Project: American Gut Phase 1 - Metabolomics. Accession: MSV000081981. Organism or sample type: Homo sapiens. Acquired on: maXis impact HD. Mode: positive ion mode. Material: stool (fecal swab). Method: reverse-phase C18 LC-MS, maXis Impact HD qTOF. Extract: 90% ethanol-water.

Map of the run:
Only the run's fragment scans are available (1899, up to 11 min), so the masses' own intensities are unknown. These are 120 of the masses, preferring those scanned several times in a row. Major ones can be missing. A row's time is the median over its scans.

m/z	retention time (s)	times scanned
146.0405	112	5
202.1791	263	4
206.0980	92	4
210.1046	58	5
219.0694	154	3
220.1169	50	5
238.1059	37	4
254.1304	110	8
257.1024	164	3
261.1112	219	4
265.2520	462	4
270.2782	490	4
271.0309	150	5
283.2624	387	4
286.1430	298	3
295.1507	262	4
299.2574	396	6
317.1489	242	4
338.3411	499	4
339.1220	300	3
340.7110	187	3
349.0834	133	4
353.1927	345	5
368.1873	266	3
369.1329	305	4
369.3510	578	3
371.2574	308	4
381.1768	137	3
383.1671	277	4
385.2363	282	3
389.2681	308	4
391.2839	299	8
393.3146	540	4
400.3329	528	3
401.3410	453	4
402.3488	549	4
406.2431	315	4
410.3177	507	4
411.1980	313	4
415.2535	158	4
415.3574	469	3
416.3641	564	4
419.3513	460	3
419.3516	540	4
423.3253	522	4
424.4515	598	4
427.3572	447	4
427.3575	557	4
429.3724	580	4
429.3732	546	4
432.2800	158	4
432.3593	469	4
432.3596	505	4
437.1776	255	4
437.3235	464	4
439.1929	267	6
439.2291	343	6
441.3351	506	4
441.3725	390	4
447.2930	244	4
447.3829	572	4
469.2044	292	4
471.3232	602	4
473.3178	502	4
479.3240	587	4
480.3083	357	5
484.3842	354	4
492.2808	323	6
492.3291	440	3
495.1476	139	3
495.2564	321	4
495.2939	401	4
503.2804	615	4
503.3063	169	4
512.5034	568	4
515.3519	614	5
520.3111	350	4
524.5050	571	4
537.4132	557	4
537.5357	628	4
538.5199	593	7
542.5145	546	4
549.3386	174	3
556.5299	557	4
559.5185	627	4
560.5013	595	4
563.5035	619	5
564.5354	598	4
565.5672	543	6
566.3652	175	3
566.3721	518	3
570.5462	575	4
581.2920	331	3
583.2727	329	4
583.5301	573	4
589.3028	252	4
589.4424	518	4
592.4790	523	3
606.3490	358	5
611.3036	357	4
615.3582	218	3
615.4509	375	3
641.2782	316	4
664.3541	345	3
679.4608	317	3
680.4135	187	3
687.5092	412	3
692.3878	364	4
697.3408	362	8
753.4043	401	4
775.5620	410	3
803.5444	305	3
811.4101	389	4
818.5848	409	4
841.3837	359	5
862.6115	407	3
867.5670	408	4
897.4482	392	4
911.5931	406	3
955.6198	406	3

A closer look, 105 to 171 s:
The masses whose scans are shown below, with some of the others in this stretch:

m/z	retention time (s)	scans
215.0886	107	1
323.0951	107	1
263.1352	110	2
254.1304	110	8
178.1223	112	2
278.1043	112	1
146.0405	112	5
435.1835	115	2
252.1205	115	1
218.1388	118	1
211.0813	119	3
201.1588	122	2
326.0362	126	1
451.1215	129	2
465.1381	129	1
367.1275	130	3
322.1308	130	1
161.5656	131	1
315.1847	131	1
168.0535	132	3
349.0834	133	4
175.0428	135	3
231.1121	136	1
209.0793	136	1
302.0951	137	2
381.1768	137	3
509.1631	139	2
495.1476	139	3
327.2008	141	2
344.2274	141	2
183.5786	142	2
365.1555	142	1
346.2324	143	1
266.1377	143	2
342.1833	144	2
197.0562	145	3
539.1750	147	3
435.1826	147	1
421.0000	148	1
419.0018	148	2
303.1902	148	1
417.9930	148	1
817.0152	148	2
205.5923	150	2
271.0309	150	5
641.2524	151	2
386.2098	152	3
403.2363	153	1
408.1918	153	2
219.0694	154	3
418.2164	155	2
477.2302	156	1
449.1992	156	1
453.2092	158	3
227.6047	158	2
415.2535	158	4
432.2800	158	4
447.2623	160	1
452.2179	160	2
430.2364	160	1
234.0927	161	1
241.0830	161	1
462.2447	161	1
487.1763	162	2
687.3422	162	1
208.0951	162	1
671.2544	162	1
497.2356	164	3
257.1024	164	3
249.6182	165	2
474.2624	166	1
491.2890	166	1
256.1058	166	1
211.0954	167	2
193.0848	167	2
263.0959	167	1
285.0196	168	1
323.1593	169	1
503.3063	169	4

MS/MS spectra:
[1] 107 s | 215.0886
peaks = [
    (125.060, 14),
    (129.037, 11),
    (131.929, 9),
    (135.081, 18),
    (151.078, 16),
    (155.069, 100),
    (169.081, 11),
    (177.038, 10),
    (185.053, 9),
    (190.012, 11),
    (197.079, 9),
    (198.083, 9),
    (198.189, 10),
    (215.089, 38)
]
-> Formula candidates: C4H16N4O4P+, score 0.09. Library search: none.

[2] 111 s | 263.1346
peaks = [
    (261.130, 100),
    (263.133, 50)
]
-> Ion formula probably C12H20N2NaO3+. This ion alone may not settle the call.

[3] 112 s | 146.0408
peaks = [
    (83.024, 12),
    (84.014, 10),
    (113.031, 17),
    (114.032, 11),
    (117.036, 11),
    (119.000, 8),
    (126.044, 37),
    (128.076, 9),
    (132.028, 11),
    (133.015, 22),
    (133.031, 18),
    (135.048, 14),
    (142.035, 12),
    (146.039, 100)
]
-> No confident formula. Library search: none.

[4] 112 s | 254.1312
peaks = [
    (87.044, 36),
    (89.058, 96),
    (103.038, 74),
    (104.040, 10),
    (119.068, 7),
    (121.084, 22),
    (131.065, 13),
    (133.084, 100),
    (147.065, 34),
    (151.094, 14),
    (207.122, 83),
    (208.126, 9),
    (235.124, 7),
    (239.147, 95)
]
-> Small ions: 121.084 C5H13O3+, 119.068 C5H11O3+, 103.038 C4H7O3+. No confident formula. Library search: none.

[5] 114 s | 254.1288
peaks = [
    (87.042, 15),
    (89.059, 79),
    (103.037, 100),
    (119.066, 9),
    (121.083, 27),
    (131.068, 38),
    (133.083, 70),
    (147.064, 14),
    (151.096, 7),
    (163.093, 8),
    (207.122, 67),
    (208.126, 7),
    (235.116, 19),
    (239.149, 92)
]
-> No confident formula. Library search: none.

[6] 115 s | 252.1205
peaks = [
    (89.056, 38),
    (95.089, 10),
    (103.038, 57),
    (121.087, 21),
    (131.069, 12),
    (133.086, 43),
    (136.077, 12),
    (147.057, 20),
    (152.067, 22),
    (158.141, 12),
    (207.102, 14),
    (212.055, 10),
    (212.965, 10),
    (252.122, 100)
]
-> Ion formula probably C13H18NO4+. This scan alone may not settle the call.

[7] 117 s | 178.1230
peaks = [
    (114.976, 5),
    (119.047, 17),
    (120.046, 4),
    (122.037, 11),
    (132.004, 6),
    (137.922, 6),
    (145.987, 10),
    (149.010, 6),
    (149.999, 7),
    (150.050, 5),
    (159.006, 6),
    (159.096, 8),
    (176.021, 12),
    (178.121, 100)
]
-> The ion is C11H16NO+. This scan alone may not settle the call.

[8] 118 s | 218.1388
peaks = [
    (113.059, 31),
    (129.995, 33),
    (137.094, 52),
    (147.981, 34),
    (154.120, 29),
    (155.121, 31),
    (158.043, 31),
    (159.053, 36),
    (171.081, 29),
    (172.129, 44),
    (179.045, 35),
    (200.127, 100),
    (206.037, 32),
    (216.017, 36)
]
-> The ion is C10H20NO4+.

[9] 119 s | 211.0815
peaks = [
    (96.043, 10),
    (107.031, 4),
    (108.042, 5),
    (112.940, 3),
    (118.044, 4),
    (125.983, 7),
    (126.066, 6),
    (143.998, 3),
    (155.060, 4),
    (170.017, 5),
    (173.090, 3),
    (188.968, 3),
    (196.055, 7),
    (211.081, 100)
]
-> Tentatively 1,3,7-trimethyluric acid, Cn1c(=O)c2c(nc(O)n2C)n(C)c1=O or a related isomer (C8H10N4O3, [M+H]+).

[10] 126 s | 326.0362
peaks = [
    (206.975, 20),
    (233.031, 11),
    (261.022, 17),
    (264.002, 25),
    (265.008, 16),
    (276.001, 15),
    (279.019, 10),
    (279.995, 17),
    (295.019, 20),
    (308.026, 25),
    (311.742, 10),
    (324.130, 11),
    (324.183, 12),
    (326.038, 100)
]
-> Ion formula probably C11H12N5O3S2+. This scan alone may not settle the call.

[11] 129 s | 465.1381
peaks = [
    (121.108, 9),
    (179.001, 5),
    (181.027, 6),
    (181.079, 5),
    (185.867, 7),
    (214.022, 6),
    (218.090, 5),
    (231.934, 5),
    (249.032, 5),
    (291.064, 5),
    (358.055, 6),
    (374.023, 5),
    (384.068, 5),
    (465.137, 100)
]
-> Ion formula probably C20H26NaO11+. This scan alone may not settle the call.

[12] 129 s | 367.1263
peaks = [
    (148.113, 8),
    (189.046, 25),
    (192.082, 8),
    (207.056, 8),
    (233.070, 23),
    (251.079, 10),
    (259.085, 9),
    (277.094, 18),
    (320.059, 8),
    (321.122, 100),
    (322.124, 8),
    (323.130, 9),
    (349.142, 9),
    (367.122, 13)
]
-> Ion formula probably C18H18F3N2O3+. This scan alone may not settle the call.

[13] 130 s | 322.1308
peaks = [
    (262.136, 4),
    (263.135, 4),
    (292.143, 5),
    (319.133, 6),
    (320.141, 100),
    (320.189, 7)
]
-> Ion formula probably C17H16N5O2+. This scan alone may not settle the call.

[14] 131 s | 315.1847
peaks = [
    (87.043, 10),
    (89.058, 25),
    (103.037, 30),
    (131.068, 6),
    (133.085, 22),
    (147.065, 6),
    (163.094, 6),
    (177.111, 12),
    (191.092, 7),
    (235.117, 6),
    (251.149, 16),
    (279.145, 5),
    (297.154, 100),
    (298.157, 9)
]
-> Probably not a sample metabolite as such: magnesium adduct ion, MgC15H31O3S+.

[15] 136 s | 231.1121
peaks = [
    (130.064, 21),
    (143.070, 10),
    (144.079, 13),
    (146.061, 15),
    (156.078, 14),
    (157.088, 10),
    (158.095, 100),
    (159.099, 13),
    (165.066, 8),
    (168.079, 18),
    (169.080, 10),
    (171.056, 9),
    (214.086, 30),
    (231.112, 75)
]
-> C13H15N2O2+; most likely C13H14N2O2 as [M+H]+. No structure assigned.
Peak formulas, by exact mass:
- m/z 231.112 precursor
- m/z 214.086 C13H12NO2+ loss of NH3
- m/z 168.079 C12H10N+ loss of CH5NO2
- m/z 158.095 C11H12N+ loss of C2H3NO2
- m/z 144.079 C10H10N+ loss of C3H5NO2
- m/z 130.064 C9H8N+
Possible structures for C13H14N2O2 [M+H]+ (probability):
- Tetrahydroharman-3-carboxylic acid, CC1NC(C(=O)O)Cc2c1[nH]c1ccccc21: 0.15
- not listed: 0.85

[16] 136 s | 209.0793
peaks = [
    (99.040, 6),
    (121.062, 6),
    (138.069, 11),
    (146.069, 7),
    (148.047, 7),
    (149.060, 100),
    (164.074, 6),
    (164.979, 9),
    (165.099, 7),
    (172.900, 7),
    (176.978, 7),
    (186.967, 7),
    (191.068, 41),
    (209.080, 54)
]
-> C11H13O4+; most likely C11H12O4 as [M+H]+. No structure assigned.
Peak formulas, by exact mass:
- m/z 209.080 precursor
- m/z 191.068 C11H11O3+ loss of H2O
- m/z 149.060 C9H9O2+ loss of C2H4O2

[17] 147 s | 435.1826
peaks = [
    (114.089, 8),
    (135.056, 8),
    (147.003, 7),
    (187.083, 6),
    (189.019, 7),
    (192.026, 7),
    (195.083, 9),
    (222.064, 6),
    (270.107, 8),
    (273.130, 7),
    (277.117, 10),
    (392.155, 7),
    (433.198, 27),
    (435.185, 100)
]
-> Losses from the precursor: C6H10O5 to 273.130. No confident formula. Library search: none.

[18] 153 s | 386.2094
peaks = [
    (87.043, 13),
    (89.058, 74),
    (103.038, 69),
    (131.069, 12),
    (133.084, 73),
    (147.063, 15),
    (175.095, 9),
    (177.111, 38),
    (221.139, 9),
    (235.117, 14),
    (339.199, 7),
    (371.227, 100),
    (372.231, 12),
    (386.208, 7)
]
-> Probably not a sample metabolite as such: magnesium adduct ion, MgC13H34N2O9+.

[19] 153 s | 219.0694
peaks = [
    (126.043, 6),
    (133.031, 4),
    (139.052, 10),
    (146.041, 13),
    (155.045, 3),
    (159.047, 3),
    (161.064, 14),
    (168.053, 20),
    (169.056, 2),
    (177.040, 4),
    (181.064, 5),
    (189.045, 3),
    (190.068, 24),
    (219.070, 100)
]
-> Losses from the precursor: C2H4O2 to 159.047. No confident formula. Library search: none.

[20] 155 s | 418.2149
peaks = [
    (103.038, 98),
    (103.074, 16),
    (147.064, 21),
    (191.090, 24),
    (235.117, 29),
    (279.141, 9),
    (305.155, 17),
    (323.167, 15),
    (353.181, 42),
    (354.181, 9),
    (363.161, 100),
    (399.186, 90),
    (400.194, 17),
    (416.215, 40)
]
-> Small ions: 103.038 C4H7O3+. No confident formula. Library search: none.

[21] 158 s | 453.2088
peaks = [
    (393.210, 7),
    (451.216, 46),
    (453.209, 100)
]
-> The ion is C18H38KO10+. This ion alone may not settle the call.

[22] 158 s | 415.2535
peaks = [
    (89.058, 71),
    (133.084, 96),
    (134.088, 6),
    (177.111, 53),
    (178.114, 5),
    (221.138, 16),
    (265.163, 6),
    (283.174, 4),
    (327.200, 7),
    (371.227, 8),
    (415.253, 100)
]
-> Nonaethylene glycol, C18H38O10, [M+H]+, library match (level 2). SMILES OCCOCCOCCOCCOCCOCCOCCOCCOCCO.
Peak formulas, by exact mass:
- m/z 415.253 precursor
- m/z 371.227 C16H35O9+ loss of C2H4O
- m/z 327.200 C14H31O8+ loss of C4H8O2
- m/z 283.174 C12H27O7+
- m/z 265.163 C12H25O6+
- m/z 221.138 C10H21O5+
- m/z 177.111 C8H17O4+
- m/z 133.084 C6H13O3+
- m/z 89.058 C4H9O2+

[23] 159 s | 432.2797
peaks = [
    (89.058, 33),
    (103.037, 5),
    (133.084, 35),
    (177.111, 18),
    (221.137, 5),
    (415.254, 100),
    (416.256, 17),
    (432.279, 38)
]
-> Elutes with scan 22, and the two masses fit one molecule, C18H38O10, as [M+H]+ there and [M+NH4]+ here. Likely Nonaethylene glycol, OCCOCCOCCOCCOCCOCCOCCOCCOCCO (C18H38O10, [M+NH4]+). Class: Organooxygen compounds.
Peak formulas, by exact mass:
- m/z 432.279 precursor
- m/z 415.254 C18H39O10+ loss of NH3
- m/z 221.137 C10H21O5+
- m/z 177.111 C8H17O4+
- m/z 133.084 C6H13O3+
- m/z 103.037 C4H7O3+
- m/z 89.058 C4H9O2+
Possible structures for C18H38O10 [M+NH4]+ (probability):
- Nonaethylene glycol, OCCOCCOCCOCCOCCOCCOCCOCCOCCO: 0.87
- not listed: 0.13

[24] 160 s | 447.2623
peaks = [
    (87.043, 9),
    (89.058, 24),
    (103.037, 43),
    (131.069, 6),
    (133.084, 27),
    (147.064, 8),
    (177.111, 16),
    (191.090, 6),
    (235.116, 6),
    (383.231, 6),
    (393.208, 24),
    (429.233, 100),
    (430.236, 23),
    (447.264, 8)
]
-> Small ions: 103.037 C4H7O3+, 89.058 C4H9O2+, 87.043 C4H7O2+. Often a marker: 89.058 (polyethylene glycol unit); isomers are possible. No confident formula. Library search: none.

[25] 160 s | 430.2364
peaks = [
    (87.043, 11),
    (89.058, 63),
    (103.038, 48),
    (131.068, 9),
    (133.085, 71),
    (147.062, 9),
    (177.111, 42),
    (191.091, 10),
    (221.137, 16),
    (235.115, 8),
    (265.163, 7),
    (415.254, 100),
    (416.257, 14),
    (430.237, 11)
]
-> Small ions: 103.038 C4H7O3+, 89.058 C4H9O2+, 87.043 C4H7O2+. Often a marker: 89.058 (polyethylene glycol unit); isomers are possible. No confident formula. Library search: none.

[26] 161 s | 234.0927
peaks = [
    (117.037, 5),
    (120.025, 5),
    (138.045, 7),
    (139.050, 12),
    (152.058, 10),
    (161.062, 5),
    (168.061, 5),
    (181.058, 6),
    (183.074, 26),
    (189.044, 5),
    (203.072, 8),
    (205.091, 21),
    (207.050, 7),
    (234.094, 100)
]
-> No confident formula. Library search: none.

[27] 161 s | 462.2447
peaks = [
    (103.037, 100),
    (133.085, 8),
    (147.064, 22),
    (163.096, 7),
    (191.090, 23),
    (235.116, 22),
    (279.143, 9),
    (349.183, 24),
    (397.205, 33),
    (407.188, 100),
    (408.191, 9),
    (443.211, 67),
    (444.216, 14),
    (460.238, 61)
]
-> Small ions: 103.037 C4H7O3+. No confident formula. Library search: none.

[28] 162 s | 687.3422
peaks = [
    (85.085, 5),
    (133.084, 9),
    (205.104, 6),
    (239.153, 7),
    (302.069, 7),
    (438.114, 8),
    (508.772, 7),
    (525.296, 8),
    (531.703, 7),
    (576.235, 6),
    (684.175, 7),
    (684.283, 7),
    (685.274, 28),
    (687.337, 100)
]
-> Ion formula probably C28H56NaO17+. This scan alone may not settle the call.

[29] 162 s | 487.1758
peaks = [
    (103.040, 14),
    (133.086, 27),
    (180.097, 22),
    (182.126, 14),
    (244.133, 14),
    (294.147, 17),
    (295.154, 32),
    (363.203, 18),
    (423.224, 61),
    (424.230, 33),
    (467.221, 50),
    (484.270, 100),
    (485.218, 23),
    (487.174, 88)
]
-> No confident formula. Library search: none.

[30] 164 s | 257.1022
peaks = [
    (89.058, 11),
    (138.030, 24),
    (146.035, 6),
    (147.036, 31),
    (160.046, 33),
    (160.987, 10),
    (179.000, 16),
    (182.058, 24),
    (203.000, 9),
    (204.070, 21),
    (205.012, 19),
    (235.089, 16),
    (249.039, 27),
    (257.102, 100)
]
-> Small ions: 89.058 C4H9O2+. Often a marker: 89.058 (polyethylene glycol unit); isomers are possible. No confident formula. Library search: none.

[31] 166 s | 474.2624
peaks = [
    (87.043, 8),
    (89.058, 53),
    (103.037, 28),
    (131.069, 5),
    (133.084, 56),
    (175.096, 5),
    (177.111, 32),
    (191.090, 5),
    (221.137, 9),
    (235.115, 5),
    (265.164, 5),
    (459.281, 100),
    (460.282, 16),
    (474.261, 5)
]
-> Small ions: 103.037 C4H7O3+, 89.058 C4H9O2+, 87.043 C4H7O2+. Often a marker: 89.058 (polyethylene glycol unit); isomers are possible. No confident formula. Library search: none.

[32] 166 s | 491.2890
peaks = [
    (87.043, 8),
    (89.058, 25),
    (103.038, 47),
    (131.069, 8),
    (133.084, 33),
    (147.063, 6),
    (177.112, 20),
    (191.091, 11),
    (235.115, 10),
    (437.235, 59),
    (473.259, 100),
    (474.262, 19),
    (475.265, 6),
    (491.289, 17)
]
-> Ion formula probably C28H44O5P+. The call may need more than this one scan.

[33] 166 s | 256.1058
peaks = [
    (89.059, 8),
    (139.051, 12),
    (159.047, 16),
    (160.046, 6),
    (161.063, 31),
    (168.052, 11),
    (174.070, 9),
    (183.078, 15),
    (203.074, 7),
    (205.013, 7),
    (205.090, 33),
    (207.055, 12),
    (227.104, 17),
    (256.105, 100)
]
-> Small ions: 89.059 C4H9O2+. Often a marker: 89.059 (polyethylene glycol unit); isomers are possible. No confident formula. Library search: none.

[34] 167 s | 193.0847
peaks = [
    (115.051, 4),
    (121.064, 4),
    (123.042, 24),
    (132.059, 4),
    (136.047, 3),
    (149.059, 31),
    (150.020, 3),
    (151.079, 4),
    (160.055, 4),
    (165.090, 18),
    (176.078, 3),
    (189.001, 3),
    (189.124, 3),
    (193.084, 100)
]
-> C11H13O3+; most likely C11H14O4 as [M+H-H2O]+. No structure assigned. This scan alone may not settle the call.
Peak formulas, by exact mass:
- m/z 193.084 precursor
- m/z 165.090 C10H13O2+ loss of CO
- m/z 149.059 C9H9O2+ loss of C2H4O
- m/z 123.042 C7H7O2+ loss of C4H6O
- m/z 121.064 C8H9O+ loss of C3H4O2
Possible structures for C11H14O4 [M+H-H2O]+ (probability):
- O=C(O)CCCCc1cc(O)cc(O)c1: 0.34
- 5-34DiHydroxyPhenylValeric acid, O=C(O)CCCCc1ccc(O)c(O)c1: 0.08
- 4-(2,4-dihydroxyphenyl)pentanoic acid, CC(CCC(=O)O)c1ccc(O)cc1O: 0.03
- not listed: 0.55

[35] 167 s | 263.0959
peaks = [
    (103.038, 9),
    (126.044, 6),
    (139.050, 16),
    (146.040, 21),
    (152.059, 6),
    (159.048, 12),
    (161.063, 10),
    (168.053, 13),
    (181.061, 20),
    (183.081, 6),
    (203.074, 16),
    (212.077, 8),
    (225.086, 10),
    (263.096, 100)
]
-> Losses from the precursor: C2H4O2 to 203.074. Small ions: 103.038 C4H7O3+. No confident formula. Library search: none.

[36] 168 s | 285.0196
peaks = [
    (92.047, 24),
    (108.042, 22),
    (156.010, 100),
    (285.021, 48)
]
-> Likely Sulfachloropyridazine, Nc1ccc(S(=O)(=O)Nc2ccc(Cl)nn2)cc1 (C10H9ClN4O2S, [M+H]+).
Peak formulas, by exact mass:
- m/z 285.021 precursor
- m/z 156.010 C6H6NO2S+
Possible structures for C10H9ClN4O2S [M+H]+ (probability):
- Sulfachloropyridazine, Nc1ccc(S(=O)(=O)Nc2ccc(Cl)nn2)cc1: 0.88
- Sulfaclozine, Nc1ccc(S(=O)(=O)Nc2cncc(Cl)n2)cc1: 0.04
- not listed: 0.08

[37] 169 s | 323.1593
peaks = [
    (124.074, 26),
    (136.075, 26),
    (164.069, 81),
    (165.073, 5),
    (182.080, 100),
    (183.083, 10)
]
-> Ion formula probably C16H23N2O5+.
Peak formulas, by exact mass:
- m/z 182.080 C9H12NO3+
- m/z 164.069 C9H10NO2+
- m/z 136.075 C8H10NO+
- m/z 124.074 C7H10NO+

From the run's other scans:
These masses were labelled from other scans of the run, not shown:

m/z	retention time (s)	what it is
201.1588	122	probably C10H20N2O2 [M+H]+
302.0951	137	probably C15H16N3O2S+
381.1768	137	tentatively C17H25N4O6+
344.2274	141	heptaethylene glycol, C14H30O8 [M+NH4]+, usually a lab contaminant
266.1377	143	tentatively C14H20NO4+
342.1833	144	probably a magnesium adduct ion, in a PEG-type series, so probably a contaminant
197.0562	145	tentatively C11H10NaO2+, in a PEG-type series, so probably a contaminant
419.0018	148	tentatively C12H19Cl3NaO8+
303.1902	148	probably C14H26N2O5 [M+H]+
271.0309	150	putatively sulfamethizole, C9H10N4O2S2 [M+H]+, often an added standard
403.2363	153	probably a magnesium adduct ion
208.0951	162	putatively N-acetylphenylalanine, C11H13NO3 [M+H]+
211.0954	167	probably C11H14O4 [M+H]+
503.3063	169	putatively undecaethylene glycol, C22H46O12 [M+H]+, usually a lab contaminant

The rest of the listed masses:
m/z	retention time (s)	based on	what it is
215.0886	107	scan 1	unlabelled
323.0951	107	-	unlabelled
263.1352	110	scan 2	tentatively C12H20N2NaO3+
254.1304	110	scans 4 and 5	unlabelled
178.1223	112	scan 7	probably C11H16NO+
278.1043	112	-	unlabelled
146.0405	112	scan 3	unlabelled
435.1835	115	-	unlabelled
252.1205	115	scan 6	tentatively C13H18NO4+
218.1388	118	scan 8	probably C10H20NO4+
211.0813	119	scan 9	tentatively 1,3,7-trimethyluric acid or an isomer, C8H10N4O3 [M+H]+
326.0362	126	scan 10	tentatively C11H12N5O3S2+
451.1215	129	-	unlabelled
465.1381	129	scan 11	tentatively C20H26NaO11+
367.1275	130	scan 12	tentatively C18H18F3N2O3+
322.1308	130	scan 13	tentatively C17H16N5O2+
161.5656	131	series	likely a PEG-type polymer or detergent, one of a series with steps of C2H4O
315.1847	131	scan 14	probably a magnesium adduct ion
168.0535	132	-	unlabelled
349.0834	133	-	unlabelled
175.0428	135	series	likely a PEG-type polymer or detergent, one of a series with steps of C2H4O
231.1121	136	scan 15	probably C13H14N2O2 [M+H]+
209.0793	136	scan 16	probably C11H12O4 [M+H]+
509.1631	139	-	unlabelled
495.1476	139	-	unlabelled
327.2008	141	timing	probably [M+H]+ of the molecule that gives 344.2274 (heptaethylene glycol), usually a lab contaminant
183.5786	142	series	likely a PEG-type polymer or detergent, one of a series with steps of C2H4O
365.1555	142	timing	probably [M+K]+ of the molecule that gives 344.2274 (heptaethylene glycol), usually a lab contaminant
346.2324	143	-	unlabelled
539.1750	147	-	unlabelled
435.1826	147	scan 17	unlabelled
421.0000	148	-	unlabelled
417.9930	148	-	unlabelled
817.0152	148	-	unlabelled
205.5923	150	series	likely a PEG-type polymer or detergent, one of a series with steps of C2H4O
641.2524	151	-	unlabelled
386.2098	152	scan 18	probably a magnesium adduct ion, in a PEG-type series, so probably a contaminant
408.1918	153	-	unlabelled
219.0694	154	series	likely a PEG-type polymer or detergent, one of a series with steps of C2H4O
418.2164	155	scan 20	unlabelled
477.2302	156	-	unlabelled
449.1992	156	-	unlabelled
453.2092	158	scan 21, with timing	probably [M+K]+ of the molecule that gives 415.2535 (putatively Nonaethylene glycol), usually a lab contaminant
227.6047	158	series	likely a PEG-type polymer or detergent, one of a series with steps of C2H4O
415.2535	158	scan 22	putatively Nonaethylene glycol, C18H38O10 [M+H]+, usually a lab contaminant
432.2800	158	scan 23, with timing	probably [M+NH4]+ of the molecule that gives 415.2535 (putatively Nonaethylene glycol), usually a lab contaminant
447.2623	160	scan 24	unlabelled
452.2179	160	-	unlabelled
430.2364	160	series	likely a PEG-type polymer or detergent, one of a series with steps of C2H4O
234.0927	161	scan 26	unlabelled
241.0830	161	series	likely a PEG-type polymer or detergent, one of a series with steps of C2H4O
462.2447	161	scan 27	unlabelled
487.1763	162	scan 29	unlabelled
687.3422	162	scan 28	tentatively C28H56NaO17+
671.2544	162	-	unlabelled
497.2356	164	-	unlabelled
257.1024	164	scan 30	unlabelled
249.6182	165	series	likely a PEG-type polymer or detergent, one of a series with steps of C2H4O
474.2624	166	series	likely a PEG-type polymer or detergent, one of a series with steps of C2H4O
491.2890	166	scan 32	tentatively C28H44O5P+
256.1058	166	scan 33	unlabelled
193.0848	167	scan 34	probably C11H14O4 [M+H-H2O]+
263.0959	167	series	likely a PEG-type polymer or detergent, one of a series with steps of C2H4O
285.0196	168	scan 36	likely Sulfachloropyridazine, C10H9ClN4O2S [M+H]+, often an added standard
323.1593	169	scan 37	tentatively C16H23N2O5+

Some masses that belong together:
- At 141 s, 3 masses probably come from one molecule, heptaethylene glycol (C14H30O8), usually a lab contaminant: 344.2274 [M+NH4]+, 327.2008 [M+H]+ and 365.1555 [M+K]+.
- At 158 s, 3 masses probably come from one molecule, putatively Nonaethylene glycol (C18H38O10), usually a lab contaminant: 415.2535 [M+H]+, 432.2800 [M+NH4]+ and 453.2092 [M+K]+.